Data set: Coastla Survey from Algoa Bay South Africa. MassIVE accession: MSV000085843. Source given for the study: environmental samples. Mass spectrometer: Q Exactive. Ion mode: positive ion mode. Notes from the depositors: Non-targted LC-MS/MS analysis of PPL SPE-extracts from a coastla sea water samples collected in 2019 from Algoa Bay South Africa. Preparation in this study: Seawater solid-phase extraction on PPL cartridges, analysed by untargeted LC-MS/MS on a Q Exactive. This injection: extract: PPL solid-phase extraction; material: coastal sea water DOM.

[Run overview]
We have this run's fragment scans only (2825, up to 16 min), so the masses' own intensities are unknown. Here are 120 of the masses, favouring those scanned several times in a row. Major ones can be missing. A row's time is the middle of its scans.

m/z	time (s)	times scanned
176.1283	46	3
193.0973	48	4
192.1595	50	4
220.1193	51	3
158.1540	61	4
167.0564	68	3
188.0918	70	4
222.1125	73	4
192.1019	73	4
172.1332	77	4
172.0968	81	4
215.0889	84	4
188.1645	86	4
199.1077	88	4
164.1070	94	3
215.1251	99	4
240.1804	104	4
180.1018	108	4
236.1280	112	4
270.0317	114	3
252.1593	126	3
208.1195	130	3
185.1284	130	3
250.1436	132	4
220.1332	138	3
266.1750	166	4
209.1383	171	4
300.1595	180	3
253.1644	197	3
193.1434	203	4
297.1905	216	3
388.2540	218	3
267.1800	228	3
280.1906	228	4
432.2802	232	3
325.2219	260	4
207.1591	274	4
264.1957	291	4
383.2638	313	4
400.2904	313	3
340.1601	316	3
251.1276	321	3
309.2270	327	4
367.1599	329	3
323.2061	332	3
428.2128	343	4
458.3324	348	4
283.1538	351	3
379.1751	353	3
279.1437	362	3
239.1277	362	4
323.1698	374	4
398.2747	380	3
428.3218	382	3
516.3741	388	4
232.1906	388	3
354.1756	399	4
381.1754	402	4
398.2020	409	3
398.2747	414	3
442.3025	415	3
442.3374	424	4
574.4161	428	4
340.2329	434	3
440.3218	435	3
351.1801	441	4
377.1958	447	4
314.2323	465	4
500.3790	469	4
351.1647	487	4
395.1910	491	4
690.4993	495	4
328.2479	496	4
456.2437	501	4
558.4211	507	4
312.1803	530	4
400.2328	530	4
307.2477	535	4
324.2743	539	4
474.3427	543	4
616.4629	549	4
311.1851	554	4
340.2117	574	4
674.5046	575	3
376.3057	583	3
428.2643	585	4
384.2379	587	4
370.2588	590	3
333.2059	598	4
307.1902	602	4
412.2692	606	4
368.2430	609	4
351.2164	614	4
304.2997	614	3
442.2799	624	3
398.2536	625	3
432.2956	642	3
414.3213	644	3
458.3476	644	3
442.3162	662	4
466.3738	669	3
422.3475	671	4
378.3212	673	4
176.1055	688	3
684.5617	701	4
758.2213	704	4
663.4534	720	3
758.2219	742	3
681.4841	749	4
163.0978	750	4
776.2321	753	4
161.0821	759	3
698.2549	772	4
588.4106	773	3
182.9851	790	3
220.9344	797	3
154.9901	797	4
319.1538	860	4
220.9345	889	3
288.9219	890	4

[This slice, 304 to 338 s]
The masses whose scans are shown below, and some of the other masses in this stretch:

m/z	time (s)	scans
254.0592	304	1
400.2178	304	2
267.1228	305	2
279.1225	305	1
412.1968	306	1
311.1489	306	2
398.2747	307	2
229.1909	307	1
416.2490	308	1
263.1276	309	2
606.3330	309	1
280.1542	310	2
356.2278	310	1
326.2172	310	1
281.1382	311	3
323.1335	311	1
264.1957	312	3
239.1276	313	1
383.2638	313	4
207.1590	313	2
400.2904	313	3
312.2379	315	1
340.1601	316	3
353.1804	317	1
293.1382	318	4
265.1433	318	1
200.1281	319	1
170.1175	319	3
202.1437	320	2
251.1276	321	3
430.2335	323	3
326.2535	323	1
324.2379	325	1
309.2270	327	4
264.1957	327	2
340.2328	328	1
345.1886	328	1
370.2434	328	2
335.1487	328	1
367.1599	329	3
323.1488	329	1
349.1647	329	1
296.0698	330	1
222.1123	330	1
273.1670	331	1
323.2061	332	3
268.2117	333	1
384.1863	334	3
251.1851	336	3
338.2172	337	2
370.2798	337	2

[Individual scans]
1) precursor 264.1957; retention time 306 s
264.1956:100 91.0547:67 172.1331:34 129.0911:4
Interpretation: Likely formula C16H26NO2 ([M]+, ion C16H26NO2+). Confidence 0.93.
Candidates, with the chance of each: COC(=O)CCCCC[N+](C)(C)Cc1ccccc1 as [M]+ (in silico) (0.21) | methyl 6-[benzyl(ethyl)amino]hexanoate, CCN(CCCCCC(=O)OC)Cc1ccccc1 as [M+H]+ (0.09) | not listed (0.70)
Peak assignments: 91.0547: C7H7+ | 129.0911: C7H13O2+ | 172.1331: C9H18NO2+ (loss of C7H8) | 264.1956: C16H26NO2+ (precursor)

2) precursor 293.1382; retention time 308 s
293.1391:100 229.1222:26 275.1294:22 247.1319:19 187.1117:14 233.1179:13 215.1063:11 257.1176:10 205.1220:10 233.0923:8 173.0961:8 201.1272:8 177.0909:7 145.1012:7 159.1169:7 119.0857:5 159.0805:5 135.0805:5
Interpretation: The ion is C16H21O5+. Confidence 1.00.
Peak assignments: 119.0857: C9H11+ | 145.1012: C11H13+ | 159.0805: C11H11O+ | 159.1169: C12H15+ | 173.0961: C12H13O+ | 177.0909: C11H13O2+ | 187.1117: C13H15O+ | 201.1272: C14H17O+ (loss of C2H4O4) | 205.1220: C13H17O2+ (loss of C3H4O3) | 215.1063: C14H15O2+ (loss of C2H6O3) | 229.1222: C15H17O2+ (loss of CH2O2 + H2O) | 233.1179: C14H17O3+ (loss of C2H4O2) | 257.1176: C16H17O3+ (loss of 2 H2O) | 293.1391: C16H21O5+ (precursor)

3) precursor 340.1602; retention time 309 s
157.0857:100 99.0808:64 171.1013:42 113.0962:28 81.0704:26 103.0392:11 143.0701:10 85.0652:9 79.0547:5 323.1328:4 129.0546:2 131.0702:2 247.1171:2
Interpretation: Level 4: C13H22O9 | [M+NH4]+.
Peak assignments: 79.0547: C6H7+ | 81.0704: C6H9+ | 85.0652: C5H9O+ | 99.0808: C6H11O+ | 103.0392: C4H7O3+ | 113.0962: C7H13O+ | 143.0701: C7H11O3+ | 157.0857: C8H13O3+ | 171.1013: C9H15O3+

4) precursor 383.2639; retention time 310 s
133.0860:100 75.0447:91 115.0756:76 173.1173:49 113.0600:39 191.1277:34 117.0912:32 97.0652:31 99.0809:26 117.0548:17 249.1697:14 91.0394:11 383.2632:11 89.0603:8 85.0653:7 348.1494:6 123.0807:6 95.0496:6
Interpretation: Likely formula C18H38O8 ([M+H]+, ion C18H39O8+). Confidence 0.93.
Peak assignments: 75.0447: C3H7O2+ | 85.0653: C5H9O+ | 89.0603: C4H9O2+ | 91.0394: C3H7O3+ | 95.0496: C6H7O+ | 97.0652: C6H9O+ | 99.0809: C6H11O+ | 113.0600: C6H9O2+ | 115.0756: C6H11O2+ | 117.0548: C5H9O3+ | 117.0912: C6H13O2+ | 123.0807: C8H11O+ | 173.1173: C9H17O3+ | 191.1277: C9H19O4+ | 249.1697: C12H25O5+ | 383.2632: C18H39O8+ (precursor)

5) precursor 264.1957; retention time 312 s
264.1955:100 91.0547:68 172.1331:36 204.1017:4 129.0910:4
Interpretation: Likely formula C16H26NO2 ([M]+, ion C16H26NO2+). Confidence 0.93.
Candidates, with the chance of each: COC(=O)CCCCC[N+](C)(C)Cc1ccccc1 as [M]+ (in silico) (0.21) | methyl 6-[benzyl(ethyl)amino]hexanoate, CCN(CCCCCC(=O)OC)Cc1ccccc1 as [M+H]+ (0.09) | not listed (0.70)
Peak assignments: 91.0547: C7H7+ | 129.0910: C7H13O2+ | 172.1331: C9H18NO2+ (loss of C7H8) | 264.1955: C16H26NO2+ (precursor)

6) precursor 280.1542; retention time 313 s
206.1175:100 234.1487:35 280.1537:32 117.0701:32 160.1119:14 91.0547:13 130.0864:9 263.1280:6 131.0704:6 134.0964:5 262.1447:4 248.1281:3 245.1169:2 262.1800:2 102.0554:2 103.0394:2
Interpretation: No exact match. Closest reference: a known compound, O=C(O)C(CO)NCCCc1ccccc1 ([M+H]+ 224.1281), shifted by +56.0262 (+C3H4O). Ion C15H22NO4+, neutral C15H21NO4. The scaffold is a hypothesis.
Peak assignments: 91.0547: C7H7+ | 102.0554: C4H8NO2+ | 117.0701: C9H9+ | 130.0864: C6H12NO2+ | 160.1119: C11H14N+ | 206.1175: C12H16NO2+ (loss of C3H6O2) | 234.1487: C14H20NO2+ (loss of CH2O2) | 262.1447: C15H20NO3+ (loss of H2O) | 280.1537: C15H22NO4+ (precursor)

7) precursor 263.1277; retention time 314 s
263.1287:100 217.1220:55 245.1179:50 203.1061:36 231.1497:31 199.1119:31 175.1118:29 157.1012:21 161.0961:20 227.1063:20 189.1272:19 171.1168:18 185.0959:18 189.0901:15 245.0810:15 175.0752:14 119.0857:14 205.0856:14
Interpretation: The ion is C15H19O4+. Confidence 1.00.
Peak assignments: 119.0857: C9H11+ | 157.1012: C12H13+ | 161.0961: C11H13O+ | 171.1168: C13H15+ (loss of C2H4O4) | 175.0752: C11H11O2+ (loss of C4H8O2) | 175.1118: C12H15O+ (loss of C3H4O3) | 185.0959: C13H13O+ (loss of C2H6O3) | 189.0901: C12H13O2+ (loss of C3H6O2) | 189.1272: C13H17O+ (loss of C2H2O3) | 199.1119: C14H15O+ (loss of CH2O2 + H2O) | 203.1061: C13H15O2+ (loss of C2H4O2) | 205.0856: C12H13O3+ (loss of C3H6O) | 217.1220: C14H17O2+ (loss of CH2O2) | 227.1063: C15H15O2+ (loss of 2 H2O) | 245.1179: C15H17O3+ (loss of H2O) | 263.1287: C15H19O4+ (precursor)

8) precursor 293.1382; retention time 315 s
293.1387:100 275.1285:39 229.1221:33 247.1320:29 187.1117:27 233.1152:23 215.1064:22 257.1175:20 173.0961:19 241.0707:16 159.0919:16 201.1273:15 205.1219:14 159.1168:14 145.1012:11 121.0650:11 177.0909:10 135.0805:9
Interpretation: The ion is C16H21O5+. Confidence 1.00.
Peak assignments: 121.0650: C8H9O+ | 145.1012: C11H13+ | 159.1168: C12H15+ | 173.0961: C12H13O+ | 177.0909: C11H13O2+ | 187.1117: C13H15O+ | 201.1273: C14H17O+ (loss of C2H4O4) | 205.1219: C13H17O2+ (loss of C3H4O3) | 215.1064: C14H15O2+ (loss of C2H6O3) | 229.1221: C15H17O2+ (loss of CH2O2 + H2O) | 257.1175: C16H17O3+ (loss of 2 H2O) | 275.1285: C16H19O4+ (loss of H2O) | 293.1387: C16H21O5+ (precursor)

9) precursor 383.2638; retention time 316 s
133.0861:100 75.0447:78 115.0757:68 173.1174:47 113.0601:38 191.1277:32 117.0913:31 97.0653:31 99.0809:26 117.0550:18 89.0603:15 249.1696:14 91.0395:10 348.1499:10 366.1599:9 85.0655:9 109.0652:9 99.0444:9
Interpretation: Likely formula C18H38O8 ([M+H]+, ion C18H39O8+). Confidence 0.91.
Peak assignments: 75.0447: C3H7O2+ | 85.0655: C5H9O+ | 89.0603: C4H9O2+ | 91.0395: C3H7O3+ | 97.0653: C6H9O+ | 99.0444: C5H7O2+ | 99.0809: C6H11O+ | 109.0652: C7H9O+ | 113.0601: C6H9O2+ | 115.0757: C6H11O2+ | 117.0550: C5H9O3+ | 117.0913: C6H13O2+ | 173.1174: C9H17O3+ | 191.1277: C9H19O4+ | 249.1696: C12H25O5+

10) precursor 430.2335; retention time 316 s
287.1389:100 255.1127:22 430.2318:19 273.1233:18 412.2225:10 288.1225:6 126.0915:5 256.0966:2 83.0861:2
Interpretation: The ion is C23H32N3O5+. Confidence 1.00.
Peak assignments: 126.0915: C7H12NO+ | 255.1127: C15H15N2O2+ | 273.1233: C15H17N2O3+ | 287.1389: C16H19N2O3+ | 288.1225: C16H18NO4+ | 412.2225: C23H30N3O4+ (loss of H2O) | 430.2318: C23H32N3O5+ (precursor)

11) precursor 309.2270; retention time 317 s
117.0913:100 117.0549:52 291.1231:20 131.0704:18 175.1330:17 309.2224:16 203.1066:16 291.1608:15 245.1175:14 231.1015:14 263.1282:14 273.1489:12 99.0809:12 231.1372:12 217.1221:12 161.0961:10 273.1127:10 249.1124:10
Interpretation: Likely formula C15H32O6 ([M+H]+, ion C15H33O6+). Confidence 0.97.
Peak assignments: 99.0809: C6H11O+ | 117.0549: C5H9O3+ | 117.0913: C6H13O2+ | 131.0704: C6H11O3+ | 161.0961: C11H13O+ | 175.1330: C9H19O3+

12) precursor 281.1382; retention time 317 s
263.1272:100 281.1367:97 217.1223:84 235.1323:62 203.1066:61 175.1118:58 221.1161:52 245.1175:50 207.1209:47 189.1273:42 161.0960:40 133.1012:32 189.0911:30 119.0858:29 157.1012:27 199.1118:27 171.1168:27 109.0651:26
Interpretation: C15H20O5, [M+H]+: CC1C(=O)OC2C1CCC1(C)C(=O)C(=O)C(O)C(C)C21 or an isomer (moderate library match).
Peak assignments: 109.0651: C7H9O+ | 119.0858: C9H11+ | 157.1012: C12H13+ | 161.0960: C11H13O+ | 171.1168: C13H15+ | 175.1118: C12H15O+ | 189.0911: C12H13O2+ (loss of C3H8O3) | 189.1273: C13H17O+ (loss of C2H4O4) | 199.1118: C14H15O+ | 217.1223: C14H17O2+ (loss of CH2O2 + H2O) | 235.1323: C14H19O3+ (loss of CH2O2) | 245.1175: C15H17O3+ (loss of 2 H2O) | 263.1272: C15H19O4+ (loss of H2O) | 281.1367: C15H21O5+ (precursor)

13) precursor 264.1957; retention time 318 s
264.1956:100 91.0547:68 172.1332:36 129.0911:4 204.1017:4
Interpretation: Likely formula C16H26NO2 ([M]+, ion C16H26NO2+). Confidence 0.93.
Candidates, with the chance of each: COC(=O)CCCCC[N+](C)(C)Cc1ccccc1 as [M]+ (in silico) (0.21) | methyl 6-[benzyl(ethyl)amino]hexanoate, CCN(CCCCCC(=O)OC)Cc1ccccc1 as [M+H]+ (0.09) | not listed (0.70)
Peak assignments: 91.0547: C7H7+ | 129.0911: C7H13O2+ | 172.1332: C9H18NO2+ (loss of C7H8) | 264.1956: C16H26NO2+ (precursor)

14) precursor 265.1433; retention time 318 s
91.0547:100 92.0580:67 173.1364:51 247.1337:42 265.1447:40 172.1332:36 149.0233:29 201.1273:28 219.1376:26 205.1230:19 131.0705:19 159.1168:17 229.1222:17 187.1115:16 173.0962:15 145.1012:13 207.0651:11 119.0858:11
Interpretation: Likely formula C15H20O4 ([M+H]+, ion C15H21O4+). Confidence 0.91.
Peak assignments: 91.0547: C7H7+ | 119.0858: C9H11+ | 131.0705: C6H11O3+ | 145.1012: C11H13+ | 149.0233: C8H5O3+ | 159.1168: C12H15+ | 173.0962: C12H13O+ (loss of C3H8O3) | 187.1115: C13H15O+ (loss of C2H6O3) | 201.1273: C14H17O+ (loss of CH2O2 + H2O) | 205.1230: C13H17O2+ (loss of C2H4O2) | 207.0651: C11H11O4+ (loss of C4H10) | 219.1376: C14H19O2+ (loss of CH2O2) | 229.1222: C15H17O2+ (loss of 2 H2O) | 247.1337: C15H19O3+ (loss of H2O) | 265.1447: C15H21O4+ (precursor)

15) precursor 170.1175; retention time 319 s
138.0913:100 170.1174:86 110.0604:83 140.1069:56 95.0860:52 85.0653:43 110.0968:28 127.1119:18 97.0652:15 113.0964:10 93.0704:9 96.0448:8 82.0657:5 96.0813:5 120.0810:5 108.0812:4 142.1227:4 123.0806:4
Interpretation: The ion is C9H16NO2+. Confidence 1.00.
Peak assignments: 82.0657: C5H8N+ (loss of C4H8O2) | 85.0653: C5H9O+ (loss of C4H7NO) | 93.0704: C7H9+ (loss of C2H7NO2) | 95.0860: C7H11+ (loss of C2H5NO2) | 96.0448: C5H6NO+ (loss of C4H10O) | 96.0813: C6H10N+ (loss of C3H6O2) | 97.0652: C6H9O+ (loss of C3H7NO) | 108.0812: C7H10N+ (loss of C2H6O2) | 110.0604: C6H8NO+ (loss of C3H8O) | 110.0968: C7H12N+ (loss of C2H4O2) | 113.0964: C7H13O+ (loss of C2H3NO) | 120.0810: C8H10N+ | 127.1119: C8H15O+ (loss of HNCO) | 138.0913: C8H12NO+ (loss of CH4O) | 140.1069: C8H14NO+ (loss of CH2O) | 142.1227: C8H16NO+ (loss of CO) | 170.1174: C9H16NO2+ (precursor)

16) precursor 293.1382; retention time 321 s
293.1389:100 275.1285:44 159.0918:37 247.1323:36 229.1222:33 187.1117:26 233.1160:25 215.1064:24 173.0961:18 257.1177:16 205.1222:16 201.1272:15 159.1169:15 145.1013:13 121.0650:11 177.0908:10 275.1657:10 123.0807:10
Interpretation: The ion is C16H21O5+. Confidence 1.00.
Peak assignments: 121.0650: C8H9O+ | 123.0807: C8H11O+ | 145.1013: C11H13+ | 159.1169: C12H15+ | 173.0961: C12H13O+ | 177.0908: C11H13O2+ | 187.1117: C13H15O+ | 201.1272: C14H17O+ (loss of C2H4O4) | 205.1222: C13H17O2+ (loss of C3H4O3) | 215.1064: C14H15O2+ (loss of C2H6O3) | 229.1222: C15H17O2+ (loss of CH2O2 + H2O) | 247.1323: C15H19O3+ (loss of CH2O2) | 257.1177: C16H17O3+ (loss of 2 H2O) | 275.1285: C16H19O4+ (loss of H2O) | 293.1389: C16H21O5+ (precursor)

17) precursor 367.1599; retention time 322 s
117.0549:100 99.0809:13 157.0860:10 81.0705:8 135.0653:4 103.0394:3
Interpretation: Formula only (level 4): C15H26O10, [M+H]+.
Peak assignments: 81.0705: C6H9+ | 99.0809: C6H11O+ | 117.0549: C5H9O3+ | 157.0860: C8H13O3+

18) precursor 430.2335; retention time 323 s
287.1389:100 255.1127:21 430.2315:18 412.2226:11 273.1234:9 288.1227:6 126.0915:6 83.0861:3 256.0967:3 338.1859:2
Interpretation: The ion is C23H32N3O5+. Confidence 1.00.
Peak assignments: 126.0915: C7H12NO+ | 255.1127: C15H15N2O2+ | 273.1234: C15H17N2O3+ | 287.1389: C16H19N2O3+ | 288.1227: C16H18NO4+ | 412.2226: C23H30N3O4+ (loss of H2O) | 430.2315: C23H32N3O5+ (precursor)

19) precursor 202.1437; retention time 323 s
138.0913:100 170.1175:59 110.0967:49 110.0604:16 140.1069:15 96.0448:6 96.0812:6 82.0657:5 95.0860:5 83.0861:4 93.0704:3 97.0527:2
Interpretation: Likely formula C10H19NO3 ([M+H]+, ion C10H20NO3+). Confidence 0.98.
Peak assignments: 82.0657: C5H8N+ | 83.0861: C6H11+ | 95.0860: C7H11+ | 96.0448: C5H6NO+ | 96.0812: C6H10N+ | 110.0604: C6H8NO+ | 110.0967: C7H12N+ (loss of C3H8O3) | 138.0913: C8H12NO+ | 140.1069: C8H14NO+ (loss of C2H6O2) | 170.1175: C9H16NO2+ (loss of CH4O)

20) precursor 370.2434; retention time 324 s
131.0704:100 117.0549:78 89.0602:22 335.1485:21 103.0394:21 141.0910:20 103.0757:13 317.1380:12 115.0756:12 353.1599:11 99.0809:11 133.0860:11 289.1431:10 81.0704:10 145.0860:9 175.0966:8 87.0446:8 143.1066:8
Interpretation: Likely formula C16H32O8 ([M+NH4]+, ion C16H36NO8+). Confidence 0.98.
Peak assignments: 81.0704: C6H9+ | 87.0446: C4H7O2+ | 89.0602: C4H9O2+ | 99.0809: C6H11O+ | 103.0394: C4H7O3+ | 103.0757: C5H11O2+ | 115.0756: C6H11O2+ | 117.0549: C5H9O3+ | 131.0704: C6H11O3+ | 141.0910: C8H13O2+ | 143.1066: C8H15O2+ | 145.0860: C7H13O3+ | 175.0966: C8H15O4+

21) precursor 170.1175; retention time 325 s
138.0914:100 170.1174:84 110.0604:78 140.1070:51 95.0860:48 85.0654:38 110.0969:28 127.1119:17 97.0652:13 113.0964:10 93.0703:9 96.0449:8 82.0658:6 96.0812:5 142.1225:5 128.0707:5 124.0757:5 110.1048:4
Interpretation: The ion is C9H16NO2+. Confidence 1.00.
Peak assignments: 82.0658: C5H8N+ (loss of C4H8O2) | 85.0654: C5H9O+ (loss of C4H7NO) | 93.0703: C7H9+ (loss of C2H7NO2) | 95.0860: C7H11+ (loss of C2H5NO2) | 96.0449: C5H6NO+ (loss of C4H10O) | 96.0812: C6H10N+ (loss of C3H6O2) | 97.0652: C6H9O+ (loss of C3H7NO) | 110.0604: C6H8NO+ (loss of C3H8O) | 110.0969: C7H12N+ (loss of C2H4O2) | 113.0964: C7H13O+ (loss of C2H3NO) | 124.0757: C7H10NO+ (loss of C2H6O) | 127.1119: C8H15O+ (loss of HNCO) | 128.0707: C6H10NO2+ (loss of C3H6) | 138.0914: C8H12NO+ (loss of CH4O) | 140.1070: C8H14NO+ (loss of CH2O) | 142.1225: C8H16NO+ (loss of CO) | 170.1174: C9H16NO2+ (precursor)

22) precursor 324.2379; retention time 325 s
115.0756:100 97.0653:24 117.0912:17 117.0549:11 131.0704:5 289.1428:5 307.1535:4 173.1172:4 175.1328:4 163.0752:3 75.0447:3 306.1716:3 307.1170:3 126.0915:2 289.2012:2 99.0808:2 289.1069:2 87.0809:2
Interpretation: Likely formula C15H30O6 ([M+NH4]+, ion C15H34NO6+). Confidence 0.99.
Peak assignments: 97.0653: C6H9O+ | 115.0756: C6H11O2+ | 117.0549: C5H9O3+ | 117.0912: C6H13O2+ | 131.0704: C6H11O3+ | 173.1172: C9H17O3+

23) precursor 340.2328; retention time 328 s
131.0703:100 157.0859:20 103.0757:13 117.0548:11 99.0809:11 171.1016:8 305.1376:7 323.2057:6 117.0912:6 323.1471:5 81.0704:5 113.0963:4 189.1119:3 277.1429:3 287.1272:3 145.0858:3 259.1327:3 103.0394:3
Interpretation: Likely formula C15H30O7 ([M+NH4]+, ion C15H34NO7+). Confidence 0.87.
Peak assignments: 81.0704: C6H9+ | 99.0809: C6H11O+ | 103.0757: C5H11O2+ | 113.0963: C7H13O+ | 117.0548: C5H9O3+ | 117.0912: C6H13O2+ | 131.0703: C6H11O3+ | 157.0859: C8H13O3+ | 171.1016: C9H15O3+ | 323.2057: C15H31O7+ (loss of NH3)

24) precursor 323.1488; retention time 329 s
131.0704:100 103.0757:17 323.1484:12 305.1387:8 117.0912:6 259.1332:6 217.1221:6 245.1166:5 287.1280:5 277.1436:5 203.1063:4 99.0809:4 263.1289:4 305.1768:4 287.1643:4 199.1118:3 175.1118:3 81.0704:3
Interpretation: Likely formula C17H22O6 ([M+H]+, ion C17H23O6+). Confidence 0.84.
Peak assignments: 99.0809: C6H11O+ | 103.0757: C5H11O2+ | 117.0912: C6H13O2+ | 131.0704: C6H11O3+ | 203.1063: C13H15O2+ | 217.1221: C14H17O2+ | 245.1166: C15H17O3+ (loss of C2H6O3) | 259.1332: C16H19O3+ (loss of CH2O2 + H2O) | 277.1436: C16H21O4+ (loss of CH2O2) | 287.1280: C17H19O4+ (loss of 2 H2O) | 305.1387: C17H21O5+ (loss of H2O) | 323.1484: C17H23O6+ (precursor)

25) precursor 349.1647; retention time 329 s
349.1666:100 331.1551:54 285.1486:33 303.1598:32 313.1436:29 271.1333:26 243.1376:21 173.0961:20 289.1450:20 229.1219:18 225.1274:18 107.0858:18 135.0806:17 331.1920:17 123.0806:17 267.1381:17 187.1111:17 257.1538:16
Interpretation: Likely formula C19H24O6 ([M+H]+, ion C19H25O6+). Confidence 0.85.
Peak assignments: 107.0858: C8H11+ | 123.0806: C8H11O+ | 173.0961: C12H13O+ | 187.1111: C13H15O+ | 225.1274: C16H17O+ | 229.1219: C15H17O2+ | 243.1376: C16H19O2+ | 257.1538: C17H21O2+ (loss of C2H4O4) | 267.1381: C18H19O2+ | 271.1333: C17H19O3+ (loss of C2H6O3) | 285.1486: C18H21O3+ (loss of CH2O2 + H2O) | 303.1598: C18H23O4+ (loss of CH2O2) | 313.1436: C19H21O4+ (loss of 2 H2O) | 331.1551: C19H23O5+ (loss of H2O) | 349.1666: C19H25O6+ (precursor)

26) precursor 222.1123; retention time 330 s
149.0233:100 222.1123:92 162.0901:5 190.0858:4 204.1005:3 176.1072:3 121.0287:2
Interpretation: The ion is C12H16NO3+. Confidence 1.00.
Peak assignments: 149.0233: C8H5O3+ (loss of C4H11N) | 222.1123: C12H16NO3+ (precursor)

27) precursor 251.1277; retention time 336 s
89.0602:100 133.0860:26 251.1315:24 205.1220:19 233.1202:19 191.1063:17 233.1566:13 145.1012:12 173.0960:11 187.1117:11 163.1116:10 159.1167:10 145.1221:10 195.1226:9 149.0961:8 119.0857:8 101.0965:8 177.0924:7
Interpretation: Likely formula C14H18O4 ([M+H]+, ion C14H19O4+). Confidence 0.81.
Peak assignments: 101.0965: C6H13O+ | 119.0857: C9H11+ | 145.1012: C11H13+ | 149.0961: C10H13O+ | 159.1167: C12H15+ (loss of C2H4O4) | 163.1116: C11H15O+ (loss of C3H4O3) | 173.0960: C12H13O+ (loss of C2H6O3) | 187.1117: C13H15O+ (loss of CH2O2 + H2O) | 191.1063: C12H15O2+ (loss of C2H4O2) | 205.1220: C13H17O2+ (loss of CH2O2)

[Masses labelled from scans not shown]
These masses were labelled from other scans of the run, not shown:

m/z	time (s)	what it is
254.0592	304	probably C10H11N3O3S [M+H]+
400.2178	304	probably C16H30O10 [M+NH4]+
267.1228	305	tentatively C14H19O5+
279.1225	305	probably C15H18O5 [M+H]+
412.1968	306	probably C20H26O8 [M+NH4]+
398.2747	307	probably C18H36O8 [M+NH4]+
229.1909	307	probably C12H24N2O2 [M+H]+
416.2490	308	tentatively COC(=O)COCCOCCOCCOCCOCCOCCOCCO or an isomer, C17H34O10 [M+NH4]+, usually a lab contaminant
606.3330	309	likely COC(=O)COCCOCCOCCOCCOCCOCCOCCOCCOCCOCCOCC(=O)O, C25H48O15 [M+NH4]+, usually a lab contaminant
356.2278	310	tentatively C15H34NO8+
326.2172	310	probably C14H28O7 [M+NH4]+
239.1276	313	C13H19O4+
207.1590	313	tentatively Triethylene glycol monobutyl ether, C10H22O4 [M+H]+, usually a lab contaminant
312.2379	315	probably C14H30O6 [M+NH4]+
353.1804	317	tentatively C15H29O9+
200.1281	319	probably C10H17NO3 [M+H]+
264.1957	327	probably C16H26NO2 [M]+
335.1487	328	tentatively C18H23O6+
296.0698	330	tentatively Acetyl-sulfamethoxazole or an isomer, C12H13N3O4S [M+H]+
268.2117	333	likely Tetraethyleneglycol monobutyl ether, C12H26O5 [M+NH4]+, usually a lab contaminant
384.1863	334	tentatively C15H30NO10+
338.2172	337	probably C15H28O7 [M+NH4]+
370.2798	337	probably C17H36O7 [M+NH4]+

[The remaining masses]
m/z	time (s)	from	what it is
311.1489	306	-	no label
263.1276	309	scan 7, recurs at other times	C15H19O4+ (perhaps background, or a peak's tail)
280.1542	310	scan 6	probably C15H21NO4 [M+H]+
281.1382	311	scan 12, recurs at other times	tentatively CC1C(=O)OC2C1CCC1(C)C(=O)C(=O)C(O)C(C)C21 or an isomer, C15H20O5 [M+H]+ (perhaps background, or a peak's tail)
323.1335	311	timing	probably [M+H]+ of the molecule that gives 340.1601 (C13H22O9)
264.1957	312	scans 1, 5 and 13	probably C16H26NO2 [M]+
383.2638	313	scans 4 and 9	probably C18H38O8 [M+H]+
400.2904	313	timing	probably [M+NH4]+ of the molecule that gives 383.2638 (C18H38O8)
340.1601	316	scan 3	probably C13H22O9 [M+NH4]+
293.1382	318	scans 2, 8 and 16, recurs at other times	C16H21O5+ (perhaps background, or a peak's tail)
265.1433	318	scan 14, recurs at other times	probably C15H20O4 [M+H]+ (perhaps background, or a peak's tail)
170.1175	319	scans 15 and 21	C9H16NO2+
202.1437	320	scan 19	probably C10H19NO3 [M+H]+
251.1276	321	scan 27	probably C14H18O4 [M+H]+
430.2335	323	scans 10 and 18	C23H32N3O5+
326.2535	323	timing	probably [M+NH4]+ of the molecule that gives 309.2270 (C15H32O6)
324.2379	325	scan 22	probably C15H30O6 [M+NH4]+
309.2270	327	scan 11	probably C15H32O6 [M+H]+
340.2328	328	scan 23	probably C15H30O7 [M+NH4]+, in a PEG-type series, so probably a contaminant
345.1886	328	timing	probably [M+Na]+ of the molecule that gives 340.2328 (C15H30O7), in a PEG-type series, so probably a contaminant
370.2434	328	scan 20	probably C16H32O8 [M+NH4]+
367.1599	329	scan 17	probably C15H26O10 [M+H]+
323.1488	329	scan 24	probably C17H22O6 [M+H]+
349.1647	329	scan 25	probably C19H24O6 [M+H]+
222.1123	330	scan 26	C12H16NO3+
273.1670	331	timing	probably [M+Na]+ of the molecule that gives 268.2117 (likely Tetraethyleneglycol monobutyl ether), usually a lab contaminant
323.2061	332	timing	probably [M+H]+ of the molecule that gives 340.2328 (C15H30O7), in a PEG-type series, so probably a contaminant
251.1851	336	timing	probably [M+H]+ of the molecule that gives 268.2117 (likely Tetraethyleneglycol monobutyl ether), usually a lab contaminant

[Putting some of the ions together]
- At 313 s, 2 masses probably come from one molecule, C18H38O8: 383.2638 [M+H]+ and 400.2904 [M+NH4]+.
- At 316 s, 2 masses probably come from one molecule, C13H22O9: 340.1601 [M+NH4]+ and 323.1335 [M+H]+.
- At 327 s, 2 masses probably come from one molecule, C15H32O6: 309.2270 [M+H]+ and 326.2535 [M+NH4]+.
- At 328 s, 3 masses probably come from one molecule, C15H30O7, in a PEG-type series, so probably a contaminant: 340.2328 [M+NH4]+, 323.2061 [M+H]+ and 345.1886 [M+Na]+.
- At 333 s, 3 masses probably come from one molecule, likely Tetraethyleneglycol monobutyl ether (C12H26O5), usually a lab contaminant: 268.2117 [M+NH4]+, 251.1851 [M+H]+ and 273.1670 [M+Na]+.